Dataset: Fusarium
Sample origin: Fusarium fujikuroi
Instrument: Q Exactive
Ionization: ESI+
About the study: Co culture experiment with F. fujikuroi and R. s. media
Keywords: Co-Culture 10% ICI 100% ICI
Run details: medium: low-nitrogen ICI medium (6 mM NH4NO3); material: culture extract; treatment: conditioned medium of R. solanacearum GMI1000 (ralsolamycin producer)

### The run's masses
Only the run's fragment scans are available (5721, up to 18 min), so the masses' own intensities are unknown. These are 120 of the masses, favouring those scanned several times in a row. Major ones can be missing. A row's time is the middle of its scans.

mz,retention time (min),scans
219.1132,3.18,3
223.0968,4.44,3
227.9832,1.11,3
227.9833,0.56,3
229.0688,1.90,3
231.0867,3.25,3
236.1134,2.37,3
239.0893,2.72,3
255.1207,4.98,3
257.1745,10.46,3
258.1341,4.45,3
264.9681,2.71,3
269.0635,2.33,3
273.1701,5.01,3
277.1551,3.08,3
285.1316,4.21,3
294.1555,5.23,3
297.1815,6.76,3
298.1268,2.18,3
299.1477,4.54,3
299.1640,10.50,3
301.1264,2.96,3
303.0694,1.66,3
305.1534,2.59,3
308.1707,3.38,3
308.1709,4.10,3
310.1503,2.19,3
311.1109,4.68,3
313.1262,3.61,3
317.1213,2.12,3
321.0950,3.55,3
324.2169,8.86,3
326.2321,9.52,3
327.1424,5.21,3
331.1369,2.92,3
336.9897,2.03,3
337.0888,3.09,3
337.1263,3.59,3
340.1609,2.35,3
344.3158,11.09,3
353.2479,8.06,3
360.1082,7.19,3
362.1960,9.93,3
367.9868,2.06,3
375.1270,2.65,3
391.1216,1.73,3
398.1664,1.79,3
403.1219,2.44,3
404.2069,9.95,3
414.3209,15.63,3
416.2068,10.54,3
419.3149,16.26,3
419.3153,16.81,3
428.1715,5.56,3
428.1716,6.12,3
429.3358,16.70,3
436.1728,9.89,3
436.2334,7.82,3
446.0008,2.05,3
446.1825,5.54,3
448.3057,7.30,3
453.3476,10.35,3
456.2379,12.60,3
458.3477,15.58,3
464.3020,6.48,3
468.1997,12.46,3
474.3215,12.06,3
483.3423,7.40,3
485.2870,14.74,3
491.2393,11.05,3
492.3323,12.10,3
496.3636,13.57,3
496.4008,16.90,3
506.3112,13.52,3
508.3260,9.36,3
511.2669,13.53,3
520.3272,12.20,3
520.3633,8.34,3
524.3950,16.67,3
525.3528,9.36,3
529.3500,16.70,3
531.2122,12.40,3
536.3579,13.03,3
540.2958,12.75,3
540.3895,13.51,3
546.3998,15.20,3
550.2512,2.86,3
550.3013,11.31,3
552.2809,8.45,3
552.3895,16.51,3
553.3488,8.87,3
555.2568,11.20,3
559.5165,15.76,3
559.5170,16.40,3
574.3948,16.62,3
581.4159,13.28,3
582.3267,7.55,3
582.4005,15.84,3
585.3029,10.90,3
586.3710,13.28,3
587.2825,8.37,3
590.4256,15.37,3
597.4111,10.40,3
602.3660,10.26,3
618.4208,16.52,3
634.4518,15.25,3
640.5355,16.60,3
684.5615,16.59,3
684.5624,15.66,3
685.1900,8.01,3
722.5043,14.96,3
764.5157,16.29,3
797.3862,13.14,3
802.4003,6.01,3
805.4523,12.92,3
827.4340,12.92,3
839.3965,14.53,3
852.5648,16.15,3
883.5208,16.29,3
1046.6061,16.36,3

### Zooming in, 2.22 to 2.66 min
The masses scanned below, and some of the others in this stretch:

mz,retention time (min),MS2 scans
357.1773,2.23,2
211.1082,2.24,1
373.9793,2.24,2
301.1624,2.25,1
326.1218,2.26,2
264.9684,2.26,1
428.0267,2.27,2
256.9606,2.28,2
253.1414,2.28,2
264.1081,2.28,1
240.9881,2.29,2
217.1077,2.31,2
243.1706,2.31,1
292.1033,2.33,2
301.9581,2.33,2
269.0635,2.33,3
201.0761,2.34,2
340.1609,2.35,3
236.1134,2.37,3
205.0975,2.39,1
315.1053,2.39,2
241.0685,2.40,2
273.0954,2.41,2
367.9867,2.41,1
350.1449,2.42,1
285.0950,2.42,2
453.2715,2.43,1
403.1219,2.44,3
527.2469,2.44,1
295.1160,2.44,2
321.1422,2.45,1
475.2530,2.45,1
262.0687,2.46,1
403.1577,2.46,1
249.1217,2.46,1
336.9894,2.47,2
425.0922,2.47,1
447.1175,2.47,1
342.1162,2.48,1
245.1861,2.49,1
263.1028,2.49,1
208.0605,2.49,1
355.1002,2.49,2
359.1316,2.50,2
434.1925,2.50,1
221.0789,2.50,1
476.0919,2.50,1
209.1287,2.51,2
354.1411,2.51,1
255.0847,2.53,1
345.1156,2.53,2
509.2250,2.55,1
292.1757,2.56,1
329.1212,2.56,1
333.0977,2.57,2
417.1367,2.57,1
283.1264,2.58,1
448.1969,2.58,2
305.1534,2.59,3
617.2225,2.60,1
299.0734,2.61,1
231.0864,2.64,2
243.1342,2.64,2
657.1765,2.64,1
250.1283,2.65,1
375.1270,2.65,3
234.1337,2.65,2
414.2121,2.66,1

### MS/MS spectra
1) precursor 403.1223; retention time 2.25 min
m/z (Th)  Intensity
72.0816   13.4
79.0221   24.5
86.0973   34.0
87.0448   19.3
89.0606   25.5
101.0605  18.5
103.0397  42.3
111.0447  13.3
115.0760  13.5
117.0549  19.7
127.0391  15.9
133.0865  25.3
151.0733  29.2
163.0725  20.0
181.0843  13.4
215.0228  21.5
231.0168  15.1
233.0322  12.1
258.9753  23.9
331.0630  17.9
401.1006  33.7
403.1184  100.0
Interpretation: Fragments with one fitting formula: 133.0865 C6H13O3+, 117.0549 C5H9O3+, 115.0760 C6H11O2+, 111.0447 C6H7O2+, 103.0397 C4H7O3+, 101.0605 C5H9O2+, 89.0606 C4H9O2+, 87.0448 C4H7O2+, 86.0973 C5H12N+, 72.0816 C4H10N+. Often a marker: 133.0865 (polyethylene glycol unit), 89.0606 (polyethylene glycol unit), 86.0973 (leucine or isoleucine immonium); isomers are possible. No formula scored well. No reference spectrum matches.

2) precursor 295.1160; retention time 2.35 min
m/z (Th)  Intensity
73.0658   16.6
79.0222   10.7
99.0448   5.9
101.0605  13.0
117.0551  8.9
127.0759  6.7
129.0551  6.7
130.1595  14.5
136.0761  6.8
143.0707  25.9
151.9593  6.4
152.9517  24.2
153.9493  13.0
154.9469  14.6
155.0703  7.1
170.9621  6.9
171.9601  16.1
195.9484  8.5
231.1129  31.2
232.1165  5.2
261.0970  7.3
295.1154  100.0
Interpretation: Fragments with one fitting formula: 143.0707 C7H11O3+, 136.0761 C8H10NO+, 129.0551 C6H9O3+, 127.0759 C7H11O2+, 117.0551 C5H9O3+, 101.0605 C5H9O2+, 99.0448 C5H7O2+, 73.0658 C4H9O+. Often a marker: 136.0761 (tyrosine immonium); isomers are possible. No formula scored well. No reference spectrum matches.

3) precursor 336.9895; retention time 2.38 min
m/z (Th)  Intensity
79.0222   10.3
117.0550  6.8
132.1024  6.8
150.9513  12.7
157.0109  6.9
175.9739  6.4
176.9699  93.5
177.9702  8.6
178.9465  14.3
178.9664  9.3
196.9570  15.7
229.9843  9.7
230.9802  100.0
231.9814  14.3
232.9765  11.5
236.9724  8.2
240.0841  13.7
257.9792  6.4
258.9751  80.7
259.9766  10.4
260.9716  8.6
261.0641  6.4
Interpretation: Likely inorganic or metal-containing ion. Estimated probability 0.80.

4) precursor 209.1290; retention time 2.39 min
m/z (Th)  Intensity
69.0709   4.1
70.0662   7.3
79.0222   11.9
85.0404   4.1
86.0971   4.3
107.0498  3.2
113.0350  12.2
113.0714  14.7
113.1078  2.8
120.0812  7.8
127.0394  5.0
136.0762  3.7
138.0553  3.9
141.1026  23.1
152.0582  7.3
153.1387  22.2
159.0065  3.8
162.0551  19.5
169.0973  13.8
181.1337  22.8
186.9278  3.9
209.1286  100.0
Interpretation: Best ion formula, uncertain: C11H17N2O2+. Another ion of the same compound would help confirm this. Estimated probability 0.80.
Peak formulas, by exact mass: m/z 69.0709 C5H9+; m/z 70.0662 C4H8N+; m/z 85.0404 C3H5N2O+; m/z 86.0971 C5H12N+; m/z 107.0498 C7H7O+; m/z 113.0350 C4H5N2O2+ (C7H12 lost); m/z 113.0714 C5H9N2O+ (C6H8O lost); m/z 113.1078 C6H13N2+ (C5H4O2 lost); m/z 120.0812 C8H10N+ (C3H7NO2 lost); m/z 136.0762 C8H10NO+ (C3H7NO lost); m/z 138.0553 C7H8NO2+ (C4H9N lost); m/z 141.1026 C7H13N2O+ (C4H4O lost); m/z 152.0582 C7H8N2O2+•; m/z 153.1387 C9H17N2+ (C2O2 lost); m/z 169.0973 C8H13N2O2+ (C3H4 lost); m/z 181.1337 C10H17N2O+ (CO lost); m/z 209.1286 precursor

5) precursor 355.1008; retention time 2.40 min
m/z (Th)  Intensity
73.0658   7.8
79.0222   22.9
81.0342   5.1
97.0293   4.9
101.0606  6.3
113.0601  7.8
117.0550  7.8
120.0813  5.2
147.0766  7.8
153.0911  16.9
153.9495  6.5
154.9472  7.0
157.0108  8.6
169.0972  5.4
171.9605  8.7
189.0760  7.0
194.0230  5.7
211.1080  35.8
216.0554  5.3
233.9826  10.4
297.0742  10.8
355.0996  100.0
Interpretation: Fragments with one fitting formula: 147.0766 C5H11N2O3+, 120.0813 C8H10N+, 117.0550 C5H9O3+, 113.0601 C6H9O2+, 101.0606 C5H9O2+, 97.0293 C5H5O2+, 81.0342 C5H5O+, 73.0658 C4H9O+. No formula scored well. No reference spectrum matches.

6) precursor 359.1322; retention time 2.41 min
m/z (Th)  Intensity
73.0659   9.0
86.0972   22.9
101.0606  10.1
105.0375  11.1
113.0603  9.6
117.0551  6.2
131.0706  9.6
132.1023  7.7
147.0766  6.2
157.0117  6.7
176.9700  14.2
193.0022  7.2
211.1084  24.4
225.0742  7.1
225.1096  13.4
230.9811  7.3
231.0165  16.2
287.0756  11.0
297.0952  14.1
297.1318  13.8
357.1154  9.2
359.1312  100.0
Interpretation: Fragments with one fitting formula: 147.0766 C5H11N2O3+, 132.1023 C6H14NO2+, 131.0706 C6H11O3+, 117.0551 C5H9O3+, 113.0603 C6H9O2+, 101.0606 C5H9O2+, 86.0972 C5H12N+. Often a marker: 86.0972 (leucine or isoleucine immonium); isomers are possible. No formula scored well. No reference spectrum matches.

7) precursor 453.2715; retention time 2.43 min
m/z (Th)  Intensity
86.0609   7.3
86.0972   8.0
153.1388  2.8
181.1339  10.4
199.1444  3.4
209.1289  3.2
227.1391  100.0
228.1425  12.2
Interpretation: Ion formula C22H37N4O6+; adduct and structure open. Estimated probability 1.00. Class: Carboxylic acids and derivatives.
Peak formulas, by exact mass: m/z 86.0609 C4H8NO+; m/z 86.0972 C5H12N+; m/z 181.1339 C10H17N2O+; m/z 227.1391 C11H19N2O3+

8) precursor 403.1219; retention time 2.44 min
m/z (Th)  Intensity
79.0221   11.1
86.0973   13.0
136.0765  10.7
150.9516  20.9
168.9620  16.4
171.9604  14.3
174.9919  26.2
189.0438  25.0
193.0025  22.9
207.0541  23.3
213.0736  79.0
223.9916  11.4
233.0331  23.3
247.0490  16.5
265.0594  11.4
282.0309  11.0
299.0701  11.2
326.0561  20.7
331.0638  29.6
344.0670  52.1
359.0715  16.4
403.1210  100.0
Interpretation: Fragments with one fitting formula: 136.0765 C8H10NO+, 86.0973 C5H12N+. Often a marker: 86.0973 (leucine or isoleucine immonium); isomers are possible. No formula scored well. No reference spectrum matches.

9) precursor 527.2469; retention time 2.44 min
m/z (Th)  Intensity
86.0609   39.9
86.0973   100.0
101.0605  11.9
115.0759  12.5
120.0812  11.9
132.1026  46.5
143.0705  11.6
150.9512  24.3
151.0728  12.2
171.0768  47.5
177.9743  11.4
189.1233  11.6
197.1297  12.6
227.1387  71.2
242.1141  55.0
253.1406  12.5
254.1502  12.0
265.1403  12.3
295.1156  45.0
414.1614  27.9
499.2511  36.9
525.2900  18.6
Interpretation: Fragments with one fitting formula: 171.0768 C7H11N2O3+, 132.1026 C6H14NO2+, 120.0812 C8H10N+, 115.0759 C6H11O2+, 101.0605 C5H9O2+, 86.0973 C5H12N+, 86.0609 C4H8NO+. Often a marker: 86.0973 (leucine or isoleucine immonium); isomers are possible. No formula scored well. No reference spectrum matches.

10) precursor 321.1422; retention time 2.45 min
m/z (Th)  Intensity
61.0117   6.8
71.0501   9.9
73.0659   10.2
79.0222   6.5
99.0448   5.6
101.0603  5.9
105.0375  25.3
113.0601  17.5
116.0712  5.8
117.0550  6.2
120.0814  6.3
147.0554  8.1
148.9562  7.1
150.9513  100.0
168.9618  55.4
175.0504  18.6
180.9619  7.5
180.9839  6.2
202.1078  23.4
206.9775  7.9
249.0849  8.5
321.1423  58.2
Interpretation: Fragments with one fitting formula: 120.0814 C8H10N+, 117.0550 C5H9O3+, 116.0712 C5H10NO2+, 113.0601 C6H9O2+, 101.0603 C5H9O2+, 99.0448 C5H7O2+, 71.0501 C4H7O+. No formula scored well. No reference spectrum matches.

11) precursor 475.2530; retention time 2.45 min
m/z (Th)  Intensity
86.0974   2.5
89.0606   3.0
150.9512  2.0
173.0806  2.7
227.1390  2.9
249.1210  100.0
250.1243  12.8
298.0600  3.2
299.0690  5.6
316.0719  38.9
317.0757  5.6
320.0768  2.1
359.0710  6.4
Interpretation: Ion formula C22H36N4NaO6+; adduct and structure open. Another ion of the same compound would help confirm this. Estimated probability 0.98.

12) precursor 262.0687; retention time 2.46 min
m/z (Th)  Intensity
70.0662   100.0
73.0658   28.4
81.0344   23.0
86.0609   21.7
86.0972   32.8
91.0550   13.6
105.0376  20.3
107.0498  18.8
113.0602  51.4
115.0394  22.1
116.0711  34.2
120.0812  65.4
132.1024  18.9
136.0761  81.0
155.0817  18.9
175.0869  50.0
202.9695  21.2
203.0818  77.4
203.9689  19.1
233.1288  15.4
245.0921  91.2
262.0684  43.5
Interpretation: Fragments with one fitting formula: 136.0761 C8H10NO+, 120.0812 C8H10N+, 116.0711 C5H10NO2+, 115.0394 C5H7O3+, 113.0602 C6H9O2+, 107.0498 C7H7O+, 91.0550 C7H7+, 86.0609 C4H8NO+, 81.0344 C5H5O+, 73.0658 C4H9O+. Often a marker: 136.0761 (tyrosine immonium), 120.0812 (phenylalanine immonium); isomers are possible. No formula scored well. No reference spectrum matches.

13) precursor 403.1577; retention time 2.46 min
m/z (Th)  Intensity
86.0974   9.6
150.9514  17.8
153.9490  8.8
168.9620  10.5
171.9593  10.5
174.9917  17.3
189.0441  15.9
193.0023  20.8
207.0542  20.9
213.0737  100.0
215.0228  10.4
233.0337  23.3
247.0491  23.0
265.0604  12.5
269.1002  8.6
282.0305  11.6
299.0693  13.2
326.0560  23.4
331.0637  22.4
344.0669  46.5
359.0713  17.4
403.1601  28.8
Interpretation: Fragments with one fitting formula: 86.0974 C5H12N+. No formula scored well. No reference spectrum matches.

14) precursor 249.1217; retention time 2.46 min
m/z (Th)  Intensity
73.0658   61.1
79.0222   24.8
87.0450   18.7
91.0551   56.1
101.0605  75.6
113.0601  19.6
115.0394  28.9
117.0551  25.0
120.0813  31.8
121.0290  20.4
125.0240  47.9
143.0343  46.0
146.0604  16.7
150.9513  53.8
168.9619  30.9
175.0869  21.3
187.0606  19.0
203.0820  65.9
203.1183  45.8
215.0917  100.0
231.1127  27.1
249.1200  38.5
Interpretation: Neutral losses: H2O to 231.1127. Fragments with one fitting formula: 125.0240 C6H5O3+, 120.0813 C8H10N+, 117.0551 C5H9O3+, 115.0394 C5H7O3+, 113.0601 C6H9O2+, 101.0605 C5H9O2+, 91.0551 C7H7+, 87.0450 C4H7O2+. Often a marker: 120.0813 (phenylalanine immonium), 91.0551 (benzyl or tropylium); isomers are possible. No formula scored well. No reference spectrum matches.

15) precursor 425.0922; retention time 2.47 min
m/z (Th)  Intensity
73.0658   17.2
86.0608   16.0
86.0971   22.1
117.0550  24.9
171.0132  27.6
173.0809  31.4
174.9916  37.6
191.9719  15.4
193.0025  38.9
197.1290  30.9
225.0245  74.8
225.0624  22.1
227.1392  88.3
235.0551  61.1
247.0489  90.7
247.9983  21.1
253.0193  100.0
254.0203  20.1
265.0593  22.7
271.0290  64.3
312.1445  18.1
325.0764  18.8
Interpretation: Fragments with one fitting formula: 117.0550 C5H9O3+, 86.0971 C5H12N+, 86.0608 C4H8NO+, 73.0658 C4H9O+. Often a marker: 86.0971 (leucine or isoleucine immonium); isomers are possible. No formula scored well. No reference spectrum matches.

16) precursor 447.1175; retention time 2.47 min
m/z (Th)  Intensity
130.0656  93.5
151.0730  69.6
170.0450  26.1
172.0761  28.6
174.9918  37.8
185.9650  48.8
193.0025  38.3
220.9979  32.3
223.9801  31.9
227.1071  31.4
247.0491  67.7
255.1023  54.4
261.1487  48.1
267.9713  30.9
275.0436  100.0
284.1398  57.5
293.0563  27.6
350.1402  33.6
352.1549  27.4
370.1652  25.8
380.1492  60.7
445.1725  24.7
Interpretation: Fragments with one fitting formula: 130.0656 C9H8N+. Often a marker: 130.0656 (indole methylene); isomers are possible. No formula scored well. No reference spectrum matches.

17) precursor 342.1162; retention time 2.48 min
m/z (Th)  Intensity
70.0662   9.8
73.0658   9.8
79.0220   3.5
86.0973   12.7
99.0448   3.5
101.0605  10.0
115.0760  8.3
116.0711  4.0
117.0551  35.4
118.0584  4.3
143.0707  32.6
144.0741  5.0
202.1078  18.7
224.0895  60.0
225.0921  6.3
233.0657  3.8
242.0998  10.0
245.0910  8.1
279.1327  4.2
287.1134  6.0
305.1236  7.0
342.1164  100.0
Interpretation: Fragments with one fitting formula: 143.0707 C7H11O3+, 117.0551 C5H9O3+, 116.0711 C5H10NO2+, 115.0760 C6H11O2+, 101.0605 C5H9O2+, 99.0448 C5H7O2+, 86.0973 C5H12N+, 73.0658 C4H9O+. Often a marker: 86.0973 (leucine or isoleucine immonium); isomers are possible. Tentative formulas, best first: C13H21NNaO8+ 0.19. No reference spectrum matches.

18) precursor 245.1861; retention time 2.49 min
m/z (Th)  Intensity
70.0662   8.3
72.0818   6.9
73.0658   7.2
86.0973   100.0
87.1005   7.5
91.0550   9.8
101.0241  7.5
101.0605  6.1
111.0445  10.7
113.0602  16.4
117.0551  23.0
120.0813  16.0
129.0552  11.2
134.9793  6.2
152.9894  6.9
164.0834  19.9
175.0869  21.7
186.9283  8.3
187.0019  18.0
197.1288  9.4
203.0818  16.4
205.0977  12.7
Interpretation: Ion C12H25N2O3+, likely [M+H]+ of C12H24N2O3; structure open. Estimated probability 0.71. Class: Carboxylic acids and derivatives.
Peak formulas, by exact mass: m/z 70.0662 C4H8N+; m/z 72.0818 C4H10N+; m/z 73.0658 C4H9O+; m/z 86.0973 C5H12N+; m/z 91.0550 C7H7+; m/z 101.0241 C4H5O3+; m/z 101.0605 C5H9O2+; m/z 111.0445 C6H7O2+; m/z 113.0602 C6H9O2+; m/z 117.0551 C5H9O3+; m/z 120.0813 C8H10N+; m/z 129.0552 C6H9O3+; m/z 197.1288 C10H17N2O2+

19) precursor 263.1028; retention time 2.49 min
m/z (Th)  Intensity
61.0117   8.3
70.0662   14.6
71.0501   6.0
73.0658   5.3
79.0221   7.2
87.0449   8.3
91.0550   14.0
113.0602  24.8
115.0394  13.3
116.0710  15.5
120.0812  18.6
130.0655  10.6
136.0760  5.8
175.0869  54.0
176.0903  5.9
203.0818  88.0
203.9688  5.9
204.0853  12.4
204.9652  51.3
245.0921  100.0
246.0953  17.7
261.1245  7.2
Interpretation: [M+H]+ of C13H14N2O4; a weak lead is O=C(O)CC1NC(=O)C(Cc2ccccc2)NC1=O or something close to it. Estimated probability 0.51.
Candidates for C13H14N2O4 [M+H]+, with the chance of each: O=C(O)CC1NC(=O)C(Cc2ccccc2)NC1=O (0.42); something else (0.58)
Peak formulas, by exact mass: m/z 70.0662 C4H8N+; m/z 71.0501 C4H7O+; m/z 73.0658 C4H9O+; m/z 87.0449 C4H7O2+; m/z 91.0550 C7H7+; m/z 113.0602 C6H9O2+; m/z 115.0394 C5H7O3+; m/z 116.0710 C5H10NO2+; m/z 120.0812 C8H10N+; m/z 130.0655 C9H8N+; m/z 136.0760 C8H10NO+; m/z 175.0869 C10H11N2O+ (C3H4O3 lost); m/z 203.0818 C11H11N2O2+ (C2H4O2 lost); m/z 245.0921 C13H13N2O3+ (H2O lost)

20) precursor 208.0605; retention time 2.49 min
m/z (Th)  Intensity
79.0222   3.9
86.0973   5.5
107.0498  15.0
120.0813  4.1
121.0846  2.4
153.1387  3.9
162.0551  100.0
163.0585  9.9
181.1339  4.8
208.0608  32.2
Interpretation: Best ion formula, uncertain: C10H10NO4+. This spectrum alone may not be enough to confirm it. Estimated probability 0.80.
Candidates for C10H9NO4 [M+H]+, with the chance of each: O=C1NC(C(=O)O)Cc2ccc(O)cc21 (0.09); JS-1, O=C(O)C1Cc2cc(O)c(O)cc2C=N1 (0.03); something else (0.88)
Peak formulas, by exact mass: m/z 107.0498 C7H7O+; m/z 120.0813 C8H10N+ (C2O4 lost); m/z 162.0551 C9H8NO2+ (CH2O2 lost); m/z 208.0608 precursor

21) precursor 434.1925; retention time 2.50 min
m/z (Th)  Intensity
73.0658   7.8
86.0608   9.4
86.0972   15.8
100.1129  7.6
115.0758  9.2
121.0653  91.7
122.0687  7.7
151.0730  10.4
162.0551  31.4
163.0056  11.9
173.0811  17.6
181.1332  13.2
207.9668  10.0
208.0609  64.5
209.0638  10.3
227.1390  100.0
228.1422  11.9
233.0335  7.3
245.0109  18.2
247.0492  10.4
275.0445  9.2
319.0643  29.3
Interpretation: Fragments with one fitting formula: 121.0653 C8H9O+, 115.0758 C6H11O2+, 100.1129 C6H14N+, 86.0972 C5H12N+, 86.0608 C4H8NO+. Often a marker: 86.0972 (leucine or isoleucine immonium); isomers are possible. No formula scored well. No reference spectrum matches.

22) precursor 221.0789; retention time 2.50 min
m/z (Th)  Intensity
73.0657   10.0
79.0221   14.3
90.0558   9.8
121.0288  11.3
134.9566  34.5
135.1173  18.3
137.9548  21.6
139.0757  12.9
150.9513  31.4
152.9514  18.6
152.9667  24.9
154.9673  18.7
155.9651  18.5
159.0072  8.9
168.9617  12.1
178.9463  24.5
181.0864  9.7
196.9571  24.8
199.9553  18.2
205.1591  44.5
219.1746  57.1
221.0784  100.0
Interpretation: Fragments with one fitting formula: 90.0558 C3H8NO2+, 73.0657 C4H9O+. No formula scored well. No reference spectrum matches.

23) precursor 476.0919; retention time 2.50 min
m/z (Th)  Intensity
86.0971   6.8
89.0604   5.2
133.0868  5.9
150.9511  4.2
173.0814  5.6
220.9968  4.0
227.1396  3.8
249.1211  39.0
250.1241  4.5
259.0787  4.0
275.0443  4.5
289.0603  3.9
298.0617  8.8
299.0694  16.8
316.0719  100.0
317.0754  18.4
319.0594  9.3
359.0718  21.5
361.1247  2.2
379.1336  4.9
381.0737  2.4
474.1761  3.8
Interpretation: Fragments with one fitting formula: 133.0868 C6H13O3+, 89.0604 C4H9O2+, 86.0971 C5H12N+. No formula scored well. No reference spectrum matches.

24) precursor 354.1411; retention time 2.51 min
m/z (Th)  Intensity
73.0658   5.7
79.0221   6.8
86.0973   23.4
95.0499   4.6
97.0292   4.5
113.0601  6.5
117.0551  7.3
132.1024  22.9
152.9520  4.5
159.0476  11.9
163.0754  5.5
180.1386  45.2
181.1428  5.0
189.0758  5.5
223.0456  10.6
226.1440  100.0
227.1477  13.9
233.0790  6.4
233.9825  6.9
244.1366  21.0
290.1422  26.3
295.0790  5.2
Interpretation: Fragments with one fitting formula: 132.1024 C6H14NO2+, 117.0551 C5H9O3+, 113.0601 C6H9O2+, 86.0973 C5H12N+, 73.0658 C4H9O+. Often a marker: 86.0973 (leucine or isoleucine immonium); isomers are possible. No formula scored well. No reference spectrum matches.

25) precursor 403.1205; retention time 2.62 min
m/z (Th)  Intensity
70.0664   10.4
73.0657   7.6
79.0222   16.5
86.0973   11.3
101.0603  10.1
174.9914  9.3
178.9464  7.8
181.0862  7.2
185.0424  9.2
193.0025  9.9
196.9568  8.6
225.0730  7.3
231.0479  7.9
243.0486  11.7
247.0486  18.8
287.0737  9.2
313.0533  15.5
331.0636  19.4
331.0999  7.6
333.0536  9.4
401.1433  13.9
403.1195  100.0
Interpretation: Fragments with one fitting formula: 101.0603 C5H9O2+, 86.0973 C5H12N+, 73.0657 C4H9O+. Often a marker: 86.0973 (leucine or isoleucine immonium); isomers are possible. No formula scored well. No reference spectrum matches.

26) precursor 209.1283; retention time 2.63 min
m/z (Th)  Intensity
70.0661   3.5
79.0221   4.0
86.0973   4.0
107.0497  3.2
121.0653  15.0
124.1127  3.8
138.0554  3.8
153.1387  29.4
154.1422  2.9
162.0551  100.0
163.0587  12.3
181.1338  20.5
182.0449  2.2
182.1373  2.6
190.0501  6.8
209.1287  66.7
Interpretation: Best ion formula, uncertain: C11H17N2O2+. Another ion of the same compound would help confirm this.

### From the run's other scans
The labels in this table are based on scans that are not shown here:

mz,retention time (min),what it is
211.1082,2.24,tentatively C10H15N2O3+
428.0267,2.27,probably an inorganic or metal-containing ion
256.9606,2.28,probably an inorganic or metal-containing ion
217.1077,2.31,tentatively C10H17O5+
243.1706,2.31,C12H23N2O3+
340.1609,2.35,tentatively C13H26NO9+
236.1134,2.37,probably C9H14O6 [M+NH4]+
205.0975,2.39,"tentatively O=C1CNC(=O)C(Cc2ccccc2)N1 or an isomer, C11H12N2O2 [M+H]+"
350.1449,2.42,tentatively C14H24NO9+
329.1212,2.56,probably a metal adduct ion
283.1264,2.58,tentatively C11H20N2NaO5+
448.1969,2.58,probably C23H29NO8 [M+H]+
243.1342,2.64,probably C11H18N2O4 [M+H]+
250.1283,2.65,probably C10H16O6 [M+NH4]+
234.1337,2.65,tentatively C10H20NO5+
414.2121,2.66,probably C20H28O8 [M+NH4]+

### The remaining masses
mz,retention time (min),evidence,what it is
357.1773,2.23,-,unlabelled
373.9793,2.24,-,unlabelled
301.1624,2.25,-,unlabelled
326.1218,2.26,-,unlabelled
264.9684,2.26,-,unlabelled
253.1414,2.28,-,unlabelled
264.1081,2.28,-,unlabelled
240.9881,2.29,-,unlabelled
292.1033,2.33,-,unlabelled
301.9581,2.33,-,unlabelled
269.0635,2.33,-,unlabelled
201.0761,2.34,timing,probably [M+H-H2O]+ of the molecule that gives 236.1134 (C9H14O6)
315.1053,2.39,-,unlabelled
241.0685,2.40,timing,probably [M+Na]+ of the molecule that gives 236.1134 (C9H14O6)
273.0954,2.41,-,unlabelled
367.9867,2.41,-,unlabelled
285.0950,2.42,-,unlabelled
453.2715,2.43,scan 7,C22H37N4O6+
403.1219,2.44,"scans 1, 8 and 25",unlabelled
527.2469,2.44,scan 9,unlabelled
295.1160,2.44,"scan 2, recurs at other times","unlabelled (perhaps background, or a peak's tail)"
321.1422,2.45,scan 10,unlabelled
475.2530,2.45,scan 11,probably C22H36N4NaO6+
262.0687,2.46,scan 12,unlabelled
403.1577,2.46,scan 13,unlabelled
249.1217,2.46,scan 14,unlabelled
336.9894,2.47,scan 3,probably an inorganic or metal-containing ion
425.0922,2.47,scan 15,unlabelled
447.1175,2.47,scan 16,unlabelled
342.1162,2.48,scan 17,unlabelled
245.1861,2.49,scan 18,probably C12H24N2O3 [M+H]+
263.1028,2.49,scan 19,"tentatively O=C(O)CC1NC(=O)C(Cc2ccccc2)NC1=O or an isomer, C13H14N2O4 [M+H]+"
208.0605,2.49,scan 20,tentatively C10H10NO4+
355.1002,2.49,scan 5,unlabelled
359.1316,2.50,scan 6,unlabelled
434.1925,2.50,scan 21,unlabelled
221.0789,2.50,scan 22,unlabelled
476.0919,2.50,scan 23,unlabelled
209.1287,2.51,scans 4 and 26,tentatively C11H17N2O2+
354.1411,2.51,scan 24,unlabelled
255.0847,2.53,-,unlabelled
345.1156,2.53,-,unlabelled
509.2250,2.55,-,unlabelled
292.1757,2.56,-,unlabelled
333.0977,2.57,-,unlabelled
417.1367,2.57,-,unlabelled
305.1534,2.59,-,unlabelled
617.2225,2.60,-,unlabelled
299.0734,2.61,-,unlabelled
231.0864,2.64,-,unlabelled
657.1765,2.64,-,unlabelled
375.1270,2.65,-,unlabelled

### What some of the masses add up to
- At 2.37 min, 3 masses probably come from one molecule, C9H14O6: 236.1134 [M+NH4]+, 241.0685 [M+Na]+ and 201.0761 [M+H-H2O]+.